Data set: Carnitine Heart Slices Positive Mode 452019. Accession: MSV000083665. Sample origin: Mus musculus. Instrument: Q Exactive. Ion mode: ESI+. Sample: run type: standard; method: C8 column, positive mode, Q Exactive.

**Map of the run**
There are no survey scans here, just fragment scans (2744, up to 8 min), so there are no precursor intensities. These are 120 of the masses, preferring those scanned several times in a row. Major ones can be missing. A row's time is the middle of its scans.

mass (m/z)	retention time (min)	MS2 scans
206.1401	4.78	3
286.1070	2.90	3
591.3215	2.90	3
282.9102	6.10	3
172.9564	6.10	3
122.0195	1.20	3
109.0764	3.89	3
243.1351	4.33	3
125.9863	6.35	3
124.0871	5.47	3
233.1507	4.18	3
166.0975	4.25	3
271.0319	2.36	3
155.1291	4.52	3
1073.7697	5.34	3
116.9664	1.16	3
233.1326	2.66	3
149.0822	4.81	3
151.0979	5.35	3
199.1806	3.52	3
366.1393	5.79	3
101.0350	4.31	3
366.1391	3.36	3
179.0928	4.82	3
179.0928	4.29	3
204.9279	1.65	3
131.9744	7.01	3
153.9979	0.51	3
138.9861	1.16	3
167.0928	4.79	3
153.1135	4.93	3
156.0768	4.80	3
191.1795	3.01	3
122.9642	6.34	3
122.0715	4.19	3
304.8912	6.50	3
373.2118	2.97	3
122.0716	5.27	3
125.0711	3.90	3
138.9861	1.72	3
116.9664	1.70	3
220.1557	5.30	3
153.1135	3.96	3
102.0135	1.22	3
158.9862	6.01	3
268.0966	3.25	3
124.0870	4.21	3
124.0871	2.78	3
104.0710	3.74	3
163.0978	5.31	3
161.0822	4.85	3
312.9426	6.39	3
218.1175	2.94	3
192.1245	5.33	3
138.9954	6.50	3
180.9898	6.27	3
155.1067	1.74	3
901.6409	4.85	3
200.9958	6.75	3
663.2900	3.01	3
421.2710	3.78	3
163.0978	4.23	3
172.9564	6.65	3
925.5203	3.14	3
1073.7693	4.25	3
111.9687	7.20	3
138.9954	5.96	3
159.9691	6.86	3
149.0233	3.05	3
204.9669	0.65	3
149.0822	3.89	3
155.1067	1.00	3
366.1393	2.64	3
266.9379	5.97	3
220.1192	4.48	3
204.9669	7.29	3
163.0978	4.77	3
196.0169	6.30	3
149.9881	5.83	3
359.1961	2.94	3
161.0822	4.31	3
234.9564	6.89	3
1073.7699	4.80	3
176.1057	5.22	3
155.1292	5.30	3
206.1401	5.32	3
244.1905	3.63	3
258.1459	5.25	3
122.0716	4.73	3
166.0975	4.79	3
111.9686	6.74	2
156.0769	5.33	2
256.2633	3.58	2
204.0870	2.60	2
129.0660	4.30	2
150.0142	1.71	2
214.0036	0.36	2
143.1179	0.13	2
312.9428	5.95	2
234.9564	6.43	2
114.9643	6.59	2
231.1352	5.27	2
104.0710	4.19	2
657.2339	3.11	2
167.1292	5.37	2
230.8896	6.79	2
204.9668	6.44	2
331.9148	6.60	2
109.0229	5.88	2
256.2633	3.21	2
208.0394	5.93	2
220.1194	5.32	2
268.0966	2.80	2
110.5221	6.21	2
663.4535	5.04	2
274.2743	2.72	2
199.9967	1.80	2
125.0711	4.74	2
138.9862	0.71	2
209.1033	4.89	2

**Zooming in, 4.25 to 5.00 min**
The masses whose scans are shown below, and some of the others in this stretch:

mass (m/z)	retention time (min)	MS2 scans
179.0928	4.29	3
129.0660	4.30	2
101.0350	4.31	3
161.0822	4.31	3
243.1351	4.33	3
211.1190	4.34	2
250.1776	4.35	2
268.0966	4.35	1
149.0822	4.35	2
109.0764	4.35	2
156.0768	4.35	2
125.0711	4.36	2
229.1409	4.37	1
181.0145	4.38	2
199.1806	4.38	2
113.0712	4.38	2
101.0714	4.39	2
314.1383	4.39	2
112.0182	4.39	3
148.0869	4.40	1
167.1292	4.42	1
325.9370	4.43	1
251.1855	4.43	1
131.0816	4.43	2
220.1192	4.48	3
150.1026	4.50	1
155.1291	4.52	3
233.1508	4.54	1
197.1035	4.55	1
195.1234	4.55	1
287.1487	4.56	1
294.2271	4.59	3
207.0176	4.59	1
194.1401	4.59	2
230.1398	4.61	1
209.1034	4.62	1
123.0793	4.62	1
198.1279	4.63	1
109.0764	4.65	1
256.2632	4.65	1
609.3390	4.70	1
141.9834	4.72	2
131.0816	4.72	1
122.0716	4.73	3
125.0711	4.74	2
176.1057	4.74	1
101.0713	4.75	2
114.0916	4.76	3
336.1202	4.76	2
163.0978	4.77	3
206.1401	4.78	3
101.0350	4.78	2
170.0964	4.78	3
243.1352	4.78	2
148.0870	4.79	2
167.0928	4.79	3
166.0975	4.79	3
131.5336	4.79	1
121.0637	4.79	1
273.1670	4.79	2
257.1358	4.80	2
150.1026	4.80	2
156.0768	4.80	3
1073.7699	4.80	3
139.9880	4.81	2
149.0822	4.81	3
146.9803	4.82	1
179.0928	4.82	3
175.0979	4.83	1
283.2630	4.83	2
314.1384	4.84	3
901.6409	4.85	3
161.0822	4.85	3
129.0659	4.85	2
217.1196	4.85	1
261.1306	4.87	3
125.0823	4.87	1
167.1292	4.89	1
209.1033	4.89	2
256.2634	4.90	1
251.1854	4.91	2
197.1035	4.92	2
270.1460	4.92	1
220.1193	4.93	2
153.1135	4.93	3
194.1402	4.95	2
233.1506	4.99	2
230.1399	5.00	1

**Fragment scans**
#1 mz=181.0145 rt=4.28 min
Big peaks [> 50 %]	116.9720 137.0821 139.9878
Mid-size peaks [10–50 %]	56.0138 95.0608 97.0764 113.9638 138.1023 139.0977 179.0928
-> No confident formula. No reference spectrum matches.

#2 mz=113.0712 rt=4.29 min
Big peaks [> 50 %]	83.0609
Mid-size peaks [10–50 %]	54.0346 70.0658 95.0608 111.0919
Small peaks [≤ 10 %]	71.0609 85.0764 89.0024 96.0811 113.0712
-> Ion C5H9N2O+, likely [M+H]+ of C5H8N2O; structure open.
Annotated peaks: 54.0346: C3H4N+ loss of C2H5NO | 70.0658: C4H8N+ loss of HNCO | 71.0609: C3H7N2+ loss of C2H2O | 83.0609: C4H7N2+ loss of CH2O | 85.0764: C4H9N2+ loss of CO | 95.0608: C5H7N2+ loss of H2O | 113.0712: precursor
Possible structures for C5H8N2O [M+H]+ (probability): 2H-pyrimidin-1-ylmethanol, OCN1C=CC=NC1: 0.05 | 3-(2-oxoethylamino)propanenitrile, N#CCCNCC=O: 0.05 | not listed: 0.90

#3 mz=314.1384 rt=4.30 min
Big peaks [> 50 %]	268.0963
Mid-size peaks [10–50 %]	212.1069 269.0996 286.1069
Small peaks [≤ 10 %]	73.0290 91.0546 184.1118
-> Likely Coumarin 314, CCOC(=O)c1cc2cc3c4c(c2oc1=O)CCCN4CCC3 (C18H19NO4, [M+H]+).
Annotated peaks: 91.0546: C7H7+ benzyl/tropylium | 184.1118: C13H14N+ loss of C5H6O4 | 212.1069: C14H14NO+ loss of C4H6O3 | 268.0963: C16H14NO3+ loss of C2H6O | 286.1069: C16H16NO4+ loss of C2H4
Possible structures for C18H19NO4 [M+H]+ (probability): Coumarin 314, CCOC(=O)c1cc2cc3c4c(c2oc1=O)CCCN4CCC3: 0.88 | not listed: 0.12

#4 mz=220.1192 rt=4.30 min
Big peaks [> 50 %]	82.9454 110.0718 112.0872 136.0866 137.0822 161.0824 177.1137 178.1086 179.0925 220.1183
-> Ion formula probably C10H14N5O+.
Annotated peaks: 110.0718: C5H8N3+ loss of C5H6N2O | 112.0872: C5H10N3+ loss of C5H4N2O | 136.0866: C7H10N3+ loss of C3H4N2O | 137.0822: C6H9N4+ loss of C4H5NO | 161.0824: C8H9N4+ loss of C2H5NO | 178.1086: C8H12N5+ loss of C2H2O | 179.0925: C8H11N4O+ loss of C2H3N | 220.1183: precursor

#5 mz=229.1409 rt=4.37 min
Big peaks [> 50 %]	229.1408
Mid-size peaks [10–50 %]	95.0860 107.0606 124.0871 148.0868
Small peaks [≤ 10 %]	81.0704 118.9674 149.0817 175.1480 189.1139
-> The ion is C10H22NaO4+. This ion alone may not settle the call.

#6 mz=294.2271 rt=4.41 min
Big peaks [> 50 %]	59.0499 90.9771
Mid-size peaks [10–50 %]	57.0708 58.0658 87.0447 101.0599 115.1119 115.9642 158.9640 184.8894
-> Ion formula probably C14H32NO5+.
Annotated peaks: 57.0708: C4H9+ | 59.0499: C3H7O+ | 87.0447: C4H7O2+ | 101.0599: C5H9O2+ | 115.1119: C7H15O+ loss of C7H17NO4

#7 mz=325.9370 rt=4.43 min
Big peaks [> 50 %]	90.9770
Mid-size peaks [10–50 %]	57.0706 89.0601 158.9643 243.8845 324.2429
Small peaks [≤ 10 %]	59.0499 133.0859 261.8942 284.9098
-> Low-mass fragments fit 89.0601 C4H9O2+. No confident formula. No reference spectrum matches.

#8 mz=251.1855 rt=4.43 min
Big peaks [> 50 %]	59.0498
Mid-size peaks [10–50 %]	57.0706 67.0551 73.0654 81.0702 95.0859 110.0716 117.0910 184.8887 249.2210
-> Ion formula probably C12H27O5+. A better scan would help confirm this.
Annotated peaks: 57.0706: C4H9+ loss of C8H18O5 | 59.0498: C3H7O+ loss of C9H20O4 | 67.0551: C5H7+ | 73.0654: C4H9O+ loss of C8H18O4 | 81.0702: C6H9+ | 95.0859: C7H11+ | 117.0910: C6H13O2+ loss of C6H14O3
Possible structures for C12H26O5 [M+H]+ (probability): Tetrapropylene glycol, CC(O)COC(C)COC(C)COC(C)CO: 0.13 | CC(O)COC(C)COCC(C)OCC(C)O: 0.05 | not listed: 0.82

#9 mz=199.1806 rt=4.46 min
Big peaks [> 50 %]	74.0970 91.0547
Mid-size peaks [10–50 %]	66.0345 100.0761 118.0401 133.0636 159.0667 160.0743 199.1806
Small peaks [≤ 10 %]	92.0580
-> Ion formula probably C11H23N2O+. This ion alone may not settle the call.
Annotated peaks: 66.0345: C4H4N+ | 74.0970: C4H12N+ loss of C7H11NO | 91.0547: C7H7+ | 100.0761: C5H10NO+ loss of C6H13N | 199.1806: precursor

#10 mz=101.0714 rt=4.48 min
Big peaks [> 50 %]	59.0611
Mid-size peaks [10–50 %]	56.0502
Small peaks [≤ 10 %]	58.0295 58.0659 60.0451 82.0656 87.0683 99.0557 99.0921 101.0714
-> Mass differences fit C2H2O to 59.0611, CH3NO to 56.0502. Low-mass fragments fit 99.0557 C4H7N2O+. No confident formula. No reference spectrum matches.

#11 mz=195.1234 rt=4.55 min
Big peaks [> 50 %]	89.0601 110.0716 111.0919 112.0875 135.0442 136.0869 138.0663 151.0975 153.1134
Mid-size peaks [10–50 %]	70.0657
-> Ion formula probably C9H15N4O+. This ion alone may not settle the call.
Annotated peaks: 70.0657: C4H8N+ loss of C5H7N3O | 110.0716: C5H8N3+ loss of C4H7NO | 111.0919: C6H11N2+ loss of C3H4N2O | 112.0875: C5H10N3+ loss of C4H5NO | 136.0869: C7H10N3+ loss of C2H5NO | 138.0663: C6H8N3O+ loss of C3H7N | 151.0975: C7H11N4+ loss of C2H4O | 153.1134: C7H13N4+ loss of C2H2O

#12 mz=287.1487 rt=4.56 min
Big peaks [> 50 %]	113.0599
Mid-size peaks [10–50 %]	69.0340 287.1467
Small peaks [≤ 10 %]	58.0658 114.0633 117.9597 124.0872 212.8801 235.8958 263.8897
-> [M+H]+ of C14H22O6; best candidate, uncertain: C=C(C)C(=O)OCCOCCOCCOC(=O)C(=C)C.
Annotated peaks: 69.0340: C4H5O+ | 113.0599: C6H9O2+ loss of C8H14O4 | 287.1467: precursor
Possible structures for C14H22O6 [M+H]+ (probability): C=C(C)C(=O)OCCOCCOCCOC(=O)C(=C)C: 0.62 | not listed: 0.38

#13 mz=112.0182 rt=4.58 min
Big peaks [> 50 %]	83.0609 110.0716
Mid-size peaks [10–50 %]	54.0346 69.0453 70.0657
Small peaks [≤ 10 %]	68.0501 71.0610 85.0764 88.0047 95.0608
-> No confident formula. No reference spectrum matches.

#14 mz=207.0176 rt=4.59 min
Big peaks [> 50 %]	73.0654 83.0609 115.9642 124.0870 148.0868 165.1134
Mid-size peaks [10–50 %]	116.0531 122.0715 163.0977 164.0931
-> Low-mass fragments fit 83.0609 C4H7N2+. No confident formula. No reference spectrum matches.

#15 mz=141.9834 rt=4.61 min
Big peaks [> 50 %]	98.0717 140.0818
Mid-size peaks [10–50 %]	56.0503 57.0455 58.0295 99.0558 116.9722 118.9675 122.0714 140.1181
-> No confident formula. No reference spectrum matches.

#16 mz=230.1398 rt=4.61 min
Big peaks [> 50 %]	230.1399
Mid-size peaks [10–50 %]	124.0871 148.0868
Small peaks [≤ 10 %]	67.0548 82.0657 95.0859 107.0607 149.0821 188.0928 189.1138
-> Ion formula probably C12H16N5+.
Annotated peaks: 67.0548: C5H7+ loss of C7H9N5 | 82.0657: C5H8N+ loss of C7H8N4 | 95.0859: C7H11+ loss of C5H5N5 | 107.0607: C6H7N2+ loss of C6H9N3 | 124.0871: C6H10N3+ loss of C6H6N2 | 148.0868: C8H10N3+ loss of C4H6N2 | 149.0821: C7H9N4+ loss of C5H7N | 188.0928: C9H10N5+ loss of C3H6 | 189.1138: C10H13N4+ loss of C2H3N | 230.1399: precursor

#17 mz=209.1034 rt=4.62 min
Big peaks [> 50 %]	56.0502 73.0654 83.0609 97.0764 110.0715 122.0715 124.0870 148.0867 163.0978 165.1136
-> Ion formula probably C9H13N4O2+. A better scan would help confirm this.
Annotated peaks: 56.0502: C3H6N+ loss of C6H7N3O2 | 73.0654: C4H9O+ loss of C5H4N4O | 83.0609: C4H7N2+ loss of C5H6N2O2 | 97.0764: C5H9N2+ loss of C4H4N2O2 | 110.0715: C5H8N3+ loss of C4H5NO2 | 122.0715: C6H8N3+ loss of C3H5NO2 | 124.0870: C6H10N3+ loss of C3H3NO2 | 148.0867: C8H10N3+ loss of CH3NO2 | 163.0978: C8H11N4+ loss of CH2O2 | 165.1136: C8H13N4+ loss of CO2

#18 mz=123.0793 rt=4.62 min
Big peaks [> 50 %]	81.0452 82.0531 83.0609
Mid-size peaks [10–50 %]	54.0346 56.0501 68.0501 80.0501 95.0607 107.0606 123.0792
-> Low-mass fragments fit 107.0606 C6H7N2+, 95.0607 C5H7N2+, 83.0609 C4H7N2+, 81.0452 C4H5N2+. No confident formula. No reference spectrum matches.

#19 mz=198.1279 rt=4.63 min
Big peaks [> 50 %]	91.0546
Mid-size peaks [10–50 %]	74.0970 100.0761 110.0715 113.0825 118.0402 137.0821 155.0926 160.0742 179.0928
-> The ion is C14H16N+.

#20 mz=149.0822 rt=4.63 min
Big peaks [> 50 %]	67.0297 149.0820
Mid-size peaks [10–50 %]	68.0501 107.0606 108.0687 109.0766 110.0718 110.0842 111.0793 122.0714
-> Ion C7H9N4+, likely [M+H]+ of C7H8N4; structure open.
Annotated peaks: 67.0297: C3H3N2+ loss of C4H6N2 | 68.0501: C4H6N+ loss of C3H3N3 | 107.0606: C6H7N2+ loss of CH2N2 | 108.0687: C6H8N2+• | 109.0766: C6H9N2+ loss of CN2 | 110.0718: C5H8N3+ loss of C2HN | 122.0714: C6H8N3+ loss of HCN | 149.0820: precursor

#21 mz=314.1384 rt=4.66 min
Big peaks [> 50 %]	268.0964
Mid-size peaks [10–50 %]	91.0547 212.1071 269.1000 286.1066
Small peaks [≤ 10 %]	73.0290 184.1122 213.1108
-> Likely Coumarin 314, CCOC(=O)c1cc2cc3c4c(c2oc1=O)CCCN4CCC3 (C18H19NO4, [M+H]+).
Annotated peaks: 73.0290: C3H5O2+ | 91.0547: C7H7+ benzyl/tropylium | 184.1122: C13H14N+ loss of C5H6O4 | 212.1071: C14H14NO+ loss of C4H6O3 | 268.0964: C16H14NO3+ loss of C2H6O | 286.1066: C16H16NO4+ loss of C2H4
Possible structures for C18H19NO4 [M+H]+ (probability): Coumarin 314, CCOC(=O)c1cc2cc3c4c(c2oc1=O)CCCN4CCC3: 0.81 | not listed: 0.19

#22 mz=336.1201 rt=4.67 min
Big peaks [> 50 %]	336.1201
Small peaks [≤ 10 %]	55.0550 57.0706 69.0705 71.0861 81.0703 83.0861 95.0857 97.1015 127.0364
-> Likely Coumarin 314, CCOC(=O)c1cc2cc3c4c(c2oc1=O)CCCN4CCC3 (C18H19NO4, [M+Na]+). This ion alone may not settle the call.
Annotated peaks: 55.0550: C4H7+ | 57.0706: C4H9+ | 69.0705: C5H9+ | 71.0861: C5H11+ | 81.0703: C6H9+ | 83.0861: C6H11+ | 95.0857: C7H11+ | 97.1015: C7H13+ | 127.0364: C4H8NaO3+ | 336.1201: precursor

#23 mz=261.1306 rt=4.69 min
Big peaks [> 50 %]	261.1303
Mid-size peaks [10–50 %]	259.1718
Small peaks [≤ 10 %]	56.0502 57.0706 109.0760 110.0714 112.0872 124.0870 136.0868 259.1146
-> Ion formula probably C10H22NaO6+. This ion alone may not settle the call.

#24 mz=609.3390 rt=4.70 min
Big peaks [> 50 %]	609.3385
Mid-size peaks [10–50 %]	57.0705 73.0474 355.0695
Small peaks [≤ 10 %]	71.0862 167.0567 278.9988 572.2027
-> Ion formula probably C34H50NaO8+. This ion alone may not settle the call.

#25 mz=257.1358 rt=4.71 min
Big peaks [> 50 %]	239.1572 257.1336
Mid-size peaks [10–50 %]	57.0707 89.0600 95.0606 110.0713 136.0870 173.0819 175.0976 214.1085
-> Low-mass fragments fit 136.0870 C7H10N3+, 110.0713 C5H8N3+, 95.0606 C5H7N2+, 89.0600 C4H9O2+. No confident formula. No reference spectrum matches.

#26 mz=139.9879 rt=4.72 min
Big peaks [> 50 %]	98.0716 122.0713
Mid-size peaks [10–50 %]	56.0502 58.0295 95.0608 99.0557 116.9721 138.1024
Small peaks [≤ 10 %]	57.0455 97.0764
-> No confident formula. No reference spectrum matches.

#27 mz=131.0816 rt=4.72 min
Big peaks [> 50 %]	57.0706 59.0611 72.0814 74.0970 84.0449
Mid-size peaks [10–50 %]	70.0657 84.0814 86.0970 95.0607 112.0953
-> Ion C5H11N2O2+, likely [M+H]+ of C5H10N2O2; structure open.
Annotated peaks: 57.0706: C4H9+ loss of CH2N2O2 | 59.0611: C2H7N2+ loss of C3H4O2 | 70.0657: C4H8N+ loss of CH3NO2 | 72.0814: C4H10N+ loss of CHNO2 | 84.0449: C4H6NO+ loss of CH5NO | 95.0607: C5H7N2+ loss of 2 H2O

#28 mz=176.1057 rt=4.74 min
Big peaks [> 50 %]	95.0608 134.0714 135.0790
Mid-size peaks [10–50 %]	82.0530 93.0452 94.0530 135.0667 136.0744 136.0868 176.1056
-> Low-mass fragments fit 136.0868 C7H10N3+, 135.0667 C6H7N4+, 134.0714 C7H8N3+. No confident formula. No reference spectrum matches.

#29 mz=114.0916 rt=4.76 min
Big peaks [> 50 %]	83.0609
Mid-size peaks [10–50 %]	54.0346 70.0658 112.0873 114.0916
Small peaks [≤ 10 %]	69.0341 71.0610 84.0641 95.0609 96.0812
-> Ion C6H12NO+, likely [M+H]+ of C6H11NO; structure open. Much of the strong signal is not assigned to this ion.

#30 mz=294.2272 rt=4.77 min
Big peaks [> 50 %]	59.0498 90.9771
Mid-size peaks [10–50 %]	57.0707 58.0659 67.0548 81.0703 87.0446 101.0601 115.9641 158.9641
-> Ion formula probably C14H32NO5+.
Annotated peaks: 57.0707: C4H9+ | 59.0498: C3H7O+ | 67.0548: C5H7+ | 81.0703: C6H9+ | 87.0446: C4H7O2+ | 101.0601: C5H9O2+

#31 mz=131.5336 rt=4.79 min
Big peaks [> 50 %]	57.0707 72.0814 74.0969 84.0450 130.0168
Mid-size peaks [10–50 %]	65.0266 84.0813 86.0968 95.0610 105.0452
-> No confident formula. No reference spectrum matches.

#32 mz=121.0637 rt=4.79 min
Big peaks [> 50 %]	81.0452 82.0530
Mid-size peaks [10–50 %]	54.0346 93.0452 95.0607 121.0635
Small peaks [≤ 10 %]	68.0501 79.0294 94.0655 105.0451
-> Low-mass fragments fit 105.0451 C6H5N2+, 93.0452 C5H5N2+, 81.0452 C4H5N2+. No confident formula. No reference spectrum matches.

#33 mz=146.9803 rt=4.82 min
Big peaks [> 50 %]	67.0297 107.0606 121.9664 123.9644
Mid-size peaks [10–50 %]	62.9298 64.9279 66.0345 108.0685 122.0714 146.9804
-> No confident formula. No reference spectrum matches.

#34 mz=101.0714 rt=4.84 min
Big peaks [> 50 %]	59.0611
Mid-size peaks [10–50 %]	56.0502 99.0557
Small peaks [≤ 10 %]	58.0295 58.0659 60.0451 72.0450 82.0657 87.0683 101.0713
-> Ion C4H9N2O+, likely [M+H]+ of C4H8N2O; structure open.
Annotated peaks: 56.0502: C3H6N+ loss of CH3NO | 58.0295: C2H4NO+ loss of C2H5N | 58.0659: C3H8N+ loss of HNCO | 59.0611: C2H7N2+ loss of C2H2O | 60.0451: C2H6NO+ loss of C2H3N | 72.0450: C3H6NO+ loss of CH3N | 101.0713: precursor

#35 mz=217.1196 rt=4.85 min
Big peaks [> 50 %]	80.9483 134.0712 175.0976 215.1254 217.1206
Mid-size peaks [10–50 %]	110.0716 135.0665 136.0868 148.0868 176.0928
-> Ion formula probably C10H13N6+.
Annotated peaks: 110.0716: C5H8N3+ loss of C5H5N3 | 134.0712: C7H8N3+ loss of C3H5N3 | 135.0665: C6H7N4+ loss of C4H6N2 | 136.0868: C7H10N3+ loss of C3H3N3 | 148.0868: C8H10N3+ loss of C2H3N3 | 175.0976: C9H11N4+ loss of CH2N2 | 176.0928: C8H10N5+ loss of C2H3N | 217.1206: precursor

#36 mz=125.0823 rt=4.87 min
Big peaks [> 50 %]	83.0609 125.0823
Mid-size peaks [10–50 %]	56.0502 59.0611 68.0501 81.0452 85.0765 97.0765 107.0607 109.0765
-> Ion formula probably C5H9N4+.
Annotated peaks: 56.0502: C3H6N+ loss of C2H3N3 | 59.0611: C2H7N2+ loss of C3H2N2 | 68.0501: C4H6N+ loss of CH3N3 | 81.0452: C4H5N2+ loss of CH4N2 | 83.0609: C4H7N2+ loss of CH2N2 | 85.0765: C4H9N2+ loss of CN2 | 125.0823: precursor

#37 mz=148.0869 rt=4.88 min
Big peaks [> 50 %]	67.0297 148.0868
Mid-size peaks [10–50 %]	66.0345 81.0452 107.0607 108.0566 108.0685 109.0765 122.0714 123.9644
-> Ion formula probably C8H10N3+.
Annotated peaks: 66.0345: C4H4N+ loss of C4H6N2 | 67.0297: C3H3N2+ loss of C5H7N | 81.0452: C4H5N2+ loss of C4H5N | 107.0607: C6H7N2+ loss of C2H3N | 108.0566: C5H6N3+ loss of C3H4 | 108.0685: C6H8N2+• | 109.0765: C6H9N2+ loss of C2HN | 122.0714: C6H8N3+ loss of C2H2 | 148.0868: precursor

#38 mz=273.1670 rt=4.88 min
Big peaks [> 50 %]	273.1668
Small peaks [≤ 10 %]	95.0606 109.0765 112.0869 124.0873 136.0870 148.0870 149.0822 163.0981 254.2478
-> Low-mass fragments fit 163.0981 C8H11N4+, 149.0822 C7H9N4+, 148.0870 C8H10N3+, 136.0870 C7H10N3+, 124.0873 C6H10N3+, 112.0869 C5H10N3+, 95.0606 C5H7N2+. No confident formula. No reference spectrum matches.

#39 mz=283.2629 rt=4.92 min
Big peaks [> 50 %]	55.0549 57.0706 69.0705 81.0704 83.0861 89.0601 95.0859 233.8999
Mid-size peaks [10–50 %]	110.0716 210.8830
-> Ion C18H35O2+, likely [M+H]+ of C18H34O2; structure open.
Annotated peaks: 55.0549: C4H7+ | 57.0706: C4H9+ | 69.0705: C5H9+ | 81.0704: C6H9+ | 83.0861: C6H11+ | 95.0859: C7H11+ loss of C11H24O2

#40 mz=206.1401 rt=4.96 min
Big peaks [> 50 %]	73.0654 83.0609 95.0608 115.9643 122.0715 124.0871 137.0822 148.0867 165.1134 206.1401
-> The ion is C10H16N5+. A better scan would help confirm this.
Annotated peaks: 83.0609: C4H7N2+ loss of C6H9N3 | 95.0608: C5H7N2+ loss of C5H9N3 | 122.0715: C6H8N3+ loss of C4H8N2 | 124.0871: C6H10N3+ loss of C4H6N2 | 137.0822: C6H9N4+ loss of C4H7N | 148.0867: C8H10N3+ loss of C2H6N2 | 165.1134: C8H13N4+ loss of C2H3N | 206.1401: precursor

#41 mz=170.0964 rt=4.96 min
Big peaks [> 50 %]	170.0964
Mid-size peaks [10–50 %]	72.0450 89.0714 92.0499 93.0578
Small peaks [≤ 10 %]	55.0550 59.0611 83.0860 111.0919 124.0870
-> The ion is C12H12N+.

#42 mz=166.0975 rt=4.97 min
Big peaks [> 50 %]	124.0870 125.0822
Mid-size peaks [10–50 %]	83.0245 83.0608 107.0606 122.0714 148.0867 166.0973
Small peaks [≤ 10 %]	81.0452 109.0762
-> Ion C8H12N3O+, likely [M+H]+ of C8H11N3O; structure open.
Annotated peaks: 81.0452: C4H5N2+ loss of C4H7NO | 83.0245: C3H3N2O+ loss of C5H9N | 83.0608: C4H7N2+ loss of C4H5NO | 107.0606: C6H7N2+ loss of C2H5NO | 109.0762: C6H9N2+ loss of C2H3NO | 122.0714: C6H8N3+ loss of C2H4O | 124.0870: C6H10N3+ loss of C2H2O | 148.0867: C8H10N3+ loss of H2O | 166.0973: precursor
Possible structures for C8H11N3O [M+H]+ (probability): N-(2,5-dimethylpyrimidin-4-yl)acetamide, CC(=O)Nc1nc(C)ncc1C (in silico): 0.09 | CC(=O)Nc1cnc(C)nc1C (in silico): 0.04 | CC(=O)Nc1nc(C)cnc1C (in silico): 0.04 | not listed: 0.83

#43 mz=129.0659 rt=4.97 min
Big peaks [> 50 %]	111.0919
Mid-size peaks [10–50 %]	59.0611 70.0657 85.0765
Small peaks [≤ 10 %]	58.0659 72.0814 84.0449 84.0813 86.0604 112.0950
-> Ion formula probably C5H9N2O2+. Much of the strong signal is not assigned to this ion.

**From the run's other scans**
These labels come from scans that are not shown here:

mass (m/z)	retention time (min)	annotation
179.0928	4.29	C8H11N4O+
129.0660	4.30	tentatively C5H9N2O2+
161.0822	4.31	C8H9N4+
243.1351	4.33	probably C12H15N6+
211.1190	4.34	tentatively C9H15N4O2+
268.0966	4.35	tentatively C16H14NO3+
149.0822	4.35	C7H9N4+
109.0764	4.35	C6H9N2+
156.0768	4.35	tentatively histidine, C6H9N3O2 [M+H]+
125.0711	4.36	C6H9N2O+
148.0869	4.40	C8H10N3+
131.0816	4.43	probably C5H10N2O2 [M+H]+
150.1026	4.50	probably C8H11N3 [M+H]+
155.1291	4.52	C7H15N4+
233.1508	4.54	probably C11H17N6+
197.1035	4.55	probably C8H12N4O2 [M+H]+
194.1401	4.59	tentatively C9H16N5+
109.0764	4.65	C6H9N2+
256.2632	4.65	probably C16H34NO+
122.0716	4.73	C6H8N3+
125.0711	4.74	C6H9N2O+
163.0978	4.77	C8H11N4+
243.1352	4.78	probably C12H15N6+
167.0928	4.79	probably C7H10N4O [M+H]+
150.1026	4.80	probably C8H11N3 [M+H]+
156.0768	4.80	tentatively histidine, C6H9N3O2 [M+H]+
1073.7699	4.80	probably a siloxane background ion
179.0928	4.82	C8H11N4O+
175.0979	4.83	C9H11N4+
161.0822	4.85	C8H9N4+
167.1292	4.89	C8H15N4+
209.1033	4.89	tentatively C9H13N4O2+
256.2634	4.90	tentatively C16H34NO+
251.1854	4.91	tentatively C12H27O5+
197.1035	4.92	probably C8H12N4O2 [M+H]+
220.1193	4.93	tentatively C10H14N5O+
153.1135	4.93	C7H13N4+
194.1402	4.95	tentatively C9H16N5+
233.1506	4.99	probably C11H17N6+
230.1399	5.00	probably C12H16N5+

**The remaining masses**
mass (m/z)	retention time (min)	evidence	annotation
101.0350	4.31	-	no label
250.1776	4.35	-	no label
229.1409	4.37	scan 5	probably C10H22NaO4+
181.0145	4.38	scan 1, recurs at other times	no label (perhaps background, or a peak's tail)
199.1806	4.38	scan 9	tentatively C11H23N2O+
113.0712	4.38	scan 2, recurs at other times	probably C5H8N2O [M+H]+ (perhaps background, or a peak's tail)
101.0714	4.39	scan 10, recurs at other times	no label (perhaps background, or a peak's tail)
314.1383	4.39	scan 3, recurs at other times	likely Coumarin 314, C18H19NO4 [M+H]+, usually a lab contaminant (perhaps background, or a peak's tail)
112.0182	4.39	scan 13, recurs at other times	no label (perhaps background, or a peak's tail)
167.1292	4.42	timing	probably [M+NH4]+ of the molecule that gives 150.1026 (C8H11N3)
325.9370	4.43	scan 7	no label
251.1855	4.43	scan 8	tentatively C12H27O5+
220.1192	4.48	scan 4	tentatively C10H14N5O+
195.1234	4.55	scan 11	tentatively C9H15N4O+
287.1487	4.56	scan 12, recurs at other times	tentatively C=C(C)C(=O)OCCOCCOCCOC(=O)C(=C)C, C14H22O6 [M+H]+, usually a lab contaminant (perhaps background, or a peak's tail)
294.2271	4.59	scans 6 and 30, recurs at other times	tentatively C14H32NO5+ (perhaps background, or a peak's tail)
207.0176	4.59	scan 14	no label
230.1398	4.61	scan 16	tentatively C12H16N5+
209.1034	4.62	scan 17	tentatively C9H13N4O2+
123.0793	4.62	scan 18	no label
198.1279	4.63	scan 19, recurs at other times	probably C14H16N+ (perhaps background, or a peak's tail)
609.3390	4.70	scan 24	tentatively C34H50NaO8+
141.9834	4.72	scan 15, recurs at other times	no label (perhaps background, or a peak's tail)
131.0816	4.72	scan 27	probably C5H10N2O2 [M+H]+
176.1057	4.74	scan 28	no label
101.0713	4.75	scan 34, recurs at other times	probably C4H8N2O [M+H]+ (perhaps background, or a peak's tail)
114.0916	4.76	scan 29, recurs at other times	probably C6H11NO [M+H]+ (the spectrum may be mixed) (perhaps background, or a peak's tail)
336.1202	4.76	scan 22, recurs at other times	likely Coumarin 314, C18H19NO4 [M+Na]+, usually a lab contaminant (perhaps background, or a peak's tail)
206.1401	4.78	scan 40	probably C10H16N5+
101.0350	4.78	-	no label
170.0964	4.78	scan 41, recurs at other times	probably C12H12N+ (perhaps background, or a peak's tail)
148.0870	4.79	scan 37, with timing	probably [M+H-H2O]+ of the molecule that gives 166.0975 (C8H11N3O)
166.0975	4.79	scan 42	probably C8H11N3O [M+H]+
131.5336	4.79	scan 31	no label
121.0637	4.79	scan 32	no label
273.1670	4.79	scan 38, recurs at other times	no label (perhaps background, or a peak's tail)
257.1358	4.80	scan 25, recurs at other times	no label (perhaps background, or a peak's tail)
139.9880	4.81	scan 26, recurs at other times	no label (perhaps background, or a peak's tail)
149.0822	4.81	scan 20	probably C7H8N4 [M+H]+
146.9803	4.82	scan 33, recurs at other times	no label (perhaps background, or a peak's tail)
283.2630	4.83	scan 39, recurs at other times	probably C18H34O2 [M+H]+ (perhaps background, or a peak's tail)
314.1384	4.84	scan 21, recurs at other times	likely Coumarin 314, C18H19NO4 [M+H]+, usually a lab contaminant (perhaps background, or a peak's tail)
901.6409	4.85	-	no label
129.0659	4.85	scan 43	tentatively C5H9N2O2+ (the spectrum may be mixed)
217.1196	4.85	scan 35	tentatively C10H13N6+
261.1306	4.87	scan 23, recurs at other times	tentatively C10H22NaO6+ (perhaps background, or a peak's tail)
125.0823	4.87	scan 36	tentatively C5H9N4+
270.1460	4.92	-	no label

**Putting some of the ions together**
- At 4.50 min, 2 masses probably come from one molecule, C8H11N3: 150.1026 [M+H]+ and 167.1292 [M+NH4]+.
- At 4.79 min, 2 masses probably come from one molecule, C8H11N3O: 166.0975 [M+H]+ and 148.0870 [M+H-H2O]+.